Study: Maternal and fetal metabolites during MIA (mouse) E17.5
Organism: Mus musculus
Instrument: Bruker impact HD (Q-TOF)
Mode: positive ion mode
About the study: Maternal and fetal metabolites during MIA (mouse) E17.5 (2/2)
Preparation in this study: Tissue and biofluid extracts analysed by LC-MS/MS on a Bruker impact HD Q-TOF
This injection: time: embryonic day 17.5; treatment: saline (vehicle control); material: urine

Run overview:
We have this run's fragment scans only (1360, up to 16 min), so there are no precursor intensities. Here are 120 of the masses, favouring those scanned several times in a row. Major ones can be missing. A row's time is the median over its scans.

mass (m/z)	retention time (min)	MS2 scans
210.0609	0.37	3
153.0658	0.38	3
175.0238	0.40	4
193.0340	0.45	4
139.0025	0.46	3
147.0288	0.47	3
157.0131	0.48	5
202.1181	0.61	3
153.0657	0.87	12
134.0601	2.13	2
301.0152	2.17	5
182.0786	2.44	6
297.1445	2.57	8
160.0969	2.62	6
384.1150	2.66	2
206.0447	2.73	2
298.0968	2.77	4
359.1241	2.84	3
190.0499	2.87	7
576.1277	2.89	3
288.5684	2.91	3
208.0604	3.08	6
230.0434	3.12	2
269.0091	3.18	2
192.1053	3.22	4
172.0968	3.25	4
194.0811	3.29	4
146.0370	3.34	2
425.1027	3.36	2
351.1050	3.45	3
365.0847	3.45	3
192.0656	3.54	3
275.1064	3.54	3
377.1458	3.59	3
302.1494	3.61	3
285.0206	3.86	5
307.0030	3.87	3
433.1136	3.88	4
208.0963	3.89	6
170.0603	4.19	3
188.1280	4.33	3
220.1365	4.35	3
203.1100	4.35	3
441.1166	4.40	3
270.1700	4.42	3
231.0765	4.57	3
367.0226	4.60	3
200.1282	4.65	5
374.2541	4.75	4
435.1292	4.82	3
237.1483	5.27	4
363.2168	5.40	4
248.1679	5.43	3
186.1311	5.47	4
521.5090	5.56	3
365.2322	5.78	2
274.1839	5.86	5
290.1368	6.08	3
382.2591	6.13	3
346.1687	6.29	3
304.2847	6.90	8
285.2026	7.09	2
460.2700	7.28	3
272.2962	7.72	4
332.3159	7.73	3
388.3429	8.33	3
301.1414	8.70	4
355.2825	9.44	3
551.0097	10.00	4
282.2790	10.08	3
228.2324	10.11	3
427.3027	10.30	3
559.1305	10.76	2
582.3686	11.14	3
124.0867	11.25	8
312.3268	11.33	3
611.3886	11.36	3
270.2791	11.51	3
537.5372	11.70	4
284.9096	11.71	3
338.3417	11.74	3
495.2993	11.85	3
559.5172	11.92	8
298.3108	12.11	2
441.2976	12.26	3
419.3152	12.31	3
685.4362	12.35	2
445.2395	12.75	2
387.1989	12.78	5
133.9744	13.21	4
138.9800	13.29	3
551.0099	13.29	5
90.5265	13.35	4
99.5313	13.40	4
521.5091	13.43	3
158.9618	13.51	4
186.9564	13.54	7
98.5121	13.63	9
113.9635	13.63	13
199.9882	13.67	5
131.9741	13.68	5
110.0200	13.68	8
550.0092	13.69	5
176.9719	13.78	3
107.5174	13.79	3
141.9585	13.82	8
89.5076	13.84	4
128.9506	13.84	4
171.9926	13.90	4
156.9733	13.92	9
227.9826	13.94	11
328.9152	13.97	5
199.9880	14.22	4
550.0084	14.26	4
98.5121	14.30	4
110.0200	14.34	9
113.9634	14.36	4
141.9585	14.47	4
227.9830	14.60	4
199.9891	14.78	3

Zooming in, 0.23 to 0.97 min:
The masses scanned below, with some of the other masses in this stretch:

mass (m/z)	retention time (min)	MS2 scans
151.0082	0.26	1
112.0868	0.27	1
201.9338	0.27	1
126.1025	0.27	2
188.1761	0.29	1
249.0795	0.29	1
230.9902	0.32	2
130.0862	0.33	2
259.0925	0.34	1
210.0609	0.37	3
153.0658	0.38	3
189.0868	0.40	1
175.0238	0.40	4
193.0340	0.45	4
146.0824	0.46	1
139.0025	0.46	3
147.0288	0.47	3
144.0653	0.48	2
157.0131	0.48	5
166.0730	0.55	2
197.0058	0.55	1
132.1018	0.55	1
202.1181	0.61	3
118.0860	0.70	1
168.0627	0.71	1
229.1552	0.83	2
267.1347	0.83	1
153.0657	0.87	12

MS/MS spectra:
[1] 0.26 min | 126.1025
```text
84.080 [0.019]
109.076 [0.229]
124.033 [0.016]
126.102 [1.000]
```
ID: C6H12N3+; most likely C6H11N3 as [M+H]+. No structure assigned.
Peak formulas, by exact mass: 84.080 = C5H10N+ loss of CH2N2; 109.076 = C6H9N2+ loss of NH3; 126.102 = precursor
Ranked candidates for C6H11N3 [M+H]+: 1-Methylhistamine, Cn1cnc(CCN)c1 (0.37); 4-Methylhistamine, Cc1[nH]cnc1CCN (0.10); not listed (0.53)

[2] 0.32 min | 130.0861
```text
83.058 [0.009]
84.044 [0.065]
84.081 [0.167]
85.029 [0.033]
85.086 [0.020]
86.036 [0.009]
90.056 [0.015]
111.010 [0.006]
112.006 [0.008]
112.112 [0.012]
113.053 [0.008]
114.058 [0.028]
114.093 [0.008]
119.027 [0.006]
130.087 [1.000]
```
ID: Tentatively Pipecolic acid, O=C(O)C1CCCCN1 (C6H11NO2, [M+H]+). Class: Carboxylic acids and derivatives.
Peak formulas, by exact mass: 84.044 = C4H6NO+ loss of C2H6O; 84.081 = C5H10N+ loss of CH2O2; 85.029 = C4H5O2+ loss of C2H7N; 90.056 = C3H8NO2+ loss of C3H4; 130.087 = precursor
Ranked candidates for C6H11NO2 [M+H]+: Pipecolic acid, O=C(O)C1CCCCN1 (0.67); not listed (0.33)

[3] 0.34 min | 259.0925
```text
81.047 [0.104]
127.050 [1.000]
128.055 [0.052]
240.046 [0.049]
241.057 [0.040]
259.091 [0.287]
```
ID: Best ion formula, uncertain: C10H15N2O6+. Another ion of the same compound would help confirm this.
Peak formulas, by exact mass: 127.050 = C5H7N2O2+; 259.091 = precursor

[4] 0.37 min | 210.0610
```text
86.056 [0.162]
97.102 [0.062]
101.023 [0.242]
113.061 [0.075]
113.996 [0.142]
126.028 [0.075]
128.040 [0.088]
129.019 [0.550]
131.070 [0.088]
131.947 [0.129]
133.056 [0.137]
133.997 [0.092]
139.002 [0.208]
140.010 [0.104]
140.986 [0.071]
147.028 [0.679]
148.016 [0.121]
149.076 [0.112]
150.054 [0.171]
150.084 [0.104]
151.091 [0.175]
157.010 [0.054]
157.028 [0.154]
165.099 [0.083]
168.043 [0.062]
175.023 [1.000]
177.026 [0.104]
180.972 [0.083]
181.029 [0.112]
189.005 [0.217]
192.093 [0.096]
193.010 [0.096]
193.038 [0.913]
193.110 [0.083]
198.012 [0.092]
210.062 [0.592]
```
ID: Ion formula C6H12NO7+; adduct and structure open.
Peak formulas, by exact mass: 101.023 = C4H5O3+; 129.019 = C5H5O4+; 147.028 = C5H7O5+ loss of CH5NO2; 175.023 = C6H7O6+ loss of H2O + NH3; 210.062 = precursor

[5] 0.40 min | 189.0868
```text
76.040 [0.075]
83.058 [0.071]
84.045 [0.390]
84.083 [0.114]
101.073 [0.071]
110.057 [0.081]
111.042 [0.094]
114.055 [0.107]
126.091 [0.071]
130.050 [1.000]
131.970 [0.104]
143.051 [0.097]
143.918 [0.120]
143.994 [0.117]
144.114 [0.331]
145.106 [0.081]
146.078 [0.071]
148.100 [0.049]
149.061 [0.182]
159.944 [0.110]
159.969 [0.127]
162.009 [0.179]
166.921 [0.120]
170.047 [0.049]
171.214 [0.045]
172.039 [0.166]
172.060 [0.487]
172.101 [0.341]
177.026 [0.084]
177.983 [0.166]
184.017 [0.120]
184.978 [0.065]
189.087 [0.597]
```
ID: Tentatively Aceglutamide, CC(=O)NC(CCC(N)=O)C(=O)O (C7H12N2O4, [M+H]+).

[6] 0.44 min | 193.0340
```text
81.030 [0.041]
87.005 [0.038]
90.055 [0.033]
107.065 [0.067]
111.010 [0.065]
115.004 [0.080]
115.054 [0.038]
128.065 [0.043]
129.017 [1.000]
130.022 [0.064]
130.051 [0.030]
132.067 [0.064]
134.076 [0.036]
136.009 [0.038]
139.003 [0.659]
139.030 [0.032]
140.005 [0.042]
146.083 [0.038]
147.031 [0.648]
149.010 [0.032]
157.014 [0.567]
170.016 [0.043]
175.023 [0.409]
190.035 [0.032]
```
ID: [M+H]+, C6H8O7, O=C(O)CC(O)(CC(=O)O)C(=O)O, Citric acid [level 2]. Belongs to Organic acids and derivatives / Carboxylic acids and derivatives.
Peak formulas, by exact mass: 129.017 = C5H5O4+ loss of CH2O2 + H2O; 157.014 = C6H5O5+ loss of 2 H2O; 175.023 = C6H7O6+ loss of H2O

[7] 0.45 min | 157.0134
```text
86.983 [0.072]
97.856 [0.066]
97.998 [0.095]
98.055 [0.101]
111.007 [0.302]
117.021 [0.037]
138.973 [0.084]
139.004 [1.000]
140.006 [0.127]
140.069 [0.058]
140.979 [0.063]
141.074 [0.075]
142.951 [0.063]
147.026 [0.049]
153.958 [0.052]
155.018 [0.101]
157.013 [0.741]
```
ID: Appears at about the same time as scan 6, and the two masses fit one molecule, C6H8O7, as [M+H]+ there and [M+H-2H2O]+ here. So this ion is probably C6H5O5+.
Peak formulas, by exact mass: 111.007 = C5H3O3+ loss of CH2O2; 157.013 = precursor
Ranked candidates for C6H4O5 [M+H]+: 2-hydroxy-6-oxopyran-4-carboxylic acid, O=C(O)c1cc(O)oc(=O)c1 (0.12); 3-hydroxy-4-oxopyran-2-carboxylic acid, O=C(O)c1occc(=O)c1O (0.04); 5-hydroxy-4-oxopyran-3-carboxylic acid, O=C(O)c1cocc(O)c1=O (0.03); not listed (0.81)

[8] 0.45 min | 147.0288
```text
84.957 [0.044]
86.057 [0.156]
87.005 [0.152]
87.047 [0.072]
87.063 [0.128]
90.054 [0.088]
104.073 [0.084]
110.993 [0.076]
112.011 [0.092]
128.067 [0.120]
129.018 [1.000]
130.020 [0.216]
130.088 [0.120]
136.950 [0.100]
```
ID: Ion formula C5H7O5+; adduct and structure open. Possibly formed in the source.
Peak formulas, by exact mass: 129.018 = C5H5O4+ loss of H2O

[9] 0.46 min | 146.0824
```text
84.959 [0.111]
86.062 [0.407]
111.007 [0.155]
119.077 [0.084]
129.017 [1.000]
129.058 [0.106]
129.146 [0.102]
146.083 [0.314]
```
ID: Best ion formula, uncertain: C6H12NO3+. A better scan would help confirm this. Some main peaks are unassigned, so the spectrum may be mixed.

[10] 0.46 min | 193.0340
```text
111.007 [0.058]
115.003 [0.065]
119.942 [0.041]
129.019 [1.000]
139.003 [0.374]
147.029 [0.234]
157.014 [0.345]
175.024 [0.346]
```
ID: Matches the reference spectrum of Citric acid. Formula C6H8O7, ion [M+H]+, structure O=C(O)CC(O)(CC(=O)O)C(=O)O. Isomers are not excluded. (Organic acids and derivatives > Carboxylic acids and derivatives).
Peak formulas, by exact mass: 111.007 = C5H3O3+; 129.019 = C5H5O4+ loss of CH2O2 + H2O; 147.029 = C5H7O5+ loss of CH2O2; 157.014 = C6H5O5+ loss of 2 H2O; 175.024 = C6H7O6+ loss of H2O

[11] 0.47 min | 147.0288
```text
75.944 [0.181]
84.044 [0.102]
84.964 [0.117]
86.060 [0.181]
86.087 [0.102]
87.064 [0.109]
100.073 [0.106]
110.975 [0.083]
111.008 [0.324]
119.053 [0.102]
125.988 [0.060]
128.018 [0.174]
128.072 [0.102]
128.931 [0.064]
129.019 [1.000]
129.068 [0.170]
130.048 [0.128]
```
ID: Ion formula C5H7O5+; adduct and structure open. Possibly formed in the source.

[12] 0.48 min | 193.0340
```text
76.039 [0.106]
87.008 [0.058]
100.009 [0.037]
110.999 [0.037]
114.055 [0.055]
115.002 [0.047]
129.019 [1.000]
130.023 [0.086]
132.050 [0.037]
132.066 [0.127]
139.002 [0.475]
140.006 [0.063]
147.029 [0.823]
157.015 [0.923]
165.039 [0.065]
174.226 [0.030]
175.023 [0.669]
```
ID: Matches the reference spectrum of Citric acid. Formula C6H8O7, ion [M+H]+, structure O=C(O)CC(O)(CC(=O)O)C(=O)O. Compound class: Organic acids and derivatives > Carboxylic acids and derivatives.
Peak formulas, by exact mass: 129.019 = C5H5O4+ loss of CH2O2 + H2O; 147.029 = C5H7O5+ loss of CH2O2; 157.015 = C6H5O5+ loss of 2 H2O; 175.023 = C6H7O6+ loss of H2O

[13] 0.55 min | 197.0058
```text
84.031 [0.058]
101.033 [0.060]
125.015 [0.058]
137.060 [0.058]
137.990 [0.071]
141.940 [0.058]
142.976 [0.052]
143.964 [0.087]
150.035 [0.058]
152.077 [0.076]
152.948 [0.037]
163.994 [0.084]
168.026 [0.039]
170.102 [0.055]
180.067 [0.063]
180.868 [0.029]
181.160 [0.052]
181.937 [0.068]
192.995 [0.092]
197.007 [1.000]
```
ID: Ion formula C6H6NaO6+; adduct and structure open. Another ion of the same compound would help confirm this.

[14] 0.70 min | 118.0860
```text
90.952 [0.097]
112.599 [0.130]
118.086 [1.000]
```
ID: Best ion formula, uncertain: C5H12NO2+. A better scan would help confirm this.

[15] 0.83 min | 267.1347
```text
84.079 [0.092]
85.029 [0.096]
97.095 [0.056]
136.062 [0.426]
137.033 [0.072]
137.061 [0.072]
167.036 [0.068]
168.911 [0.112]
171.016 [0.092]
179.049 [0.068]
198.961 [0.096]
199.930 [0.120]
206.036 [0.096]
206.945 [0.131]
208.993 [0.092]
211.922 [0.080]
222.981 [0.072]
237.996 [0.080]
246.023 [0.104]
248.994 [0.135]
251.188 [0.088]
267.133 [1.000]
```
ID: Best ion formula, uncertain: C13H19N2O4+. A better scan would help confirm this.

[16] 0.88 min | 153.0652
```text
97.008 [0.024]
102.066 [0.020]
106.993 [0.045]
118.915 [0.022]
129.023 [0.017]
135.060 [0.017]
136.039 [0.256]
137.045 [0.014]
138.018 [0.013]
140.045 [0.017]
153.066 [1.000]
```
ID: Tentatively N1-Methyl-4-pyridone-3-carboxamide, Cn1ccc(=O)c(C(N)=O)c1 (C7H8N2O2, [M+H]+).
Peak formulas, by exact mass: 136.039 = C7H6NO2+ loss of NH3; 153.066 = precursor
Ranked candidates for C7H8N2O2 [M+H]+: N1-Methyl-4-pyridone-3-carboxamide, Cn1ccc(=O)c(C(N)=O)c1 (0.61); 2,5-dihydroxybenzenecarboximidamide, N=C(N)c1cc(O)ccc1O (0.03); not listed (0.36)

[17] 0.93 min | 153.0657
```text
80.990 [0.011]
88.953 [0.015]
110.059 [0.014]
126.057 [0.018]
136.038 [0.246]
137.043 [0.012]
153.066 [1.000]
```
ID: C7H9N2O2+; most likely C7H8N2O2 as [M+H]+. No structure assigned.
Peak formulas, by exact mass: 110.059 = C6H8NO+ loss of HNCO; 136.038 = C7H6NO2+ loss of NH3; 153.066 = precursor

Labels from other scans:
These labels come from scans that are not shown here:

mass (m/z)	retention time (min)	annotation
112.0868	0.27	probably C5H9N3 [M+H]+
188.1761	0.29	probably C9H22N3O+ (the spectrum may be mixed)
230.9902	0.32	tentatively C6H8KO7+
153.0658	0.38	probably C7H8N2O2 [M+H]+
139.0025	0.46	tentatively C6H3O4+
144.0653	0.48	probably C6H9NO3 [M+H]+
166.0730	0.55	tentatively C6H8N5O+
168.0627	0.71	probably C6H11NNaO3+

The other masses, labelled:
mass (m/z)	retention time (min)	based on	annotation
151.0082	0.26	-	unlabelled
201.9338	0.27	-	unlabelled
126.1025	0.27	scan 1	probably C6H11N3 [M+H]+
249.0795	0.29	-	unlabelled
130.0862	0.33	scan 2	tentatively Pipecolic acid, C6H11NO2 [M+H]+
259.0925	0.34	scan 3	tentatively C10H15N2O6+
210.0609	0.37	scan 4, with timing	probably [M+NH4]+ of the molecule that gives 193.0340 (putatively Citric acid)
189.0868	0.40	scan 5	tentatively Aceglutamide, C7H12N2O4 [M+H]+
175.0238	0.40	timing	probably [M+H-H2O]+ of the molecule that gives 193.0340 (putatively Citric acid)
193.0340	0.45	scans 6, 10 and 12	putatively Citric acid, C6H8O7 [M+H]+
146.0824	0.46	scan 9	tentatively C6H12NO3+ (the spectrum may be mixed)
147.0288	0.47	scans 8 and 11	C5H7O5+
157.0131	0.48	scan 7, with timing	probably [M+H-2H2O]+ of the molecule that gives 193.0340 (putatively Citric acid)
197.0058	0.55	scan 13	probably C6H6NaO6+
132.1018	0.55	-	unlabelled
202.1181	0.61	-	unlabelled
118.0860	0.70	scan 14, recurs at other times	tentatively C5H12NO2+ (perhaps background, or a peak's tail)
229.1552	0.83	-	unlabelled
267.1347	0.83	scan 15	tentatively C13H19N2O4+
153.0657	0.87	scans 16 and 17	tentatively N1-Methyl-4-pyridone-3-carboxamide, C7H8N2O2 [M+H]+

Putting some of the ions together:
- At 0.45 min, 4 masses probably come from one molecule, putatively Citric acid (C6H8O7): 193.0340 [M+H]+, 210.0609 [M+NH4]+, 175.0238 [M+H-H2O]+ and 157.0131 [M+H-2H2O]+.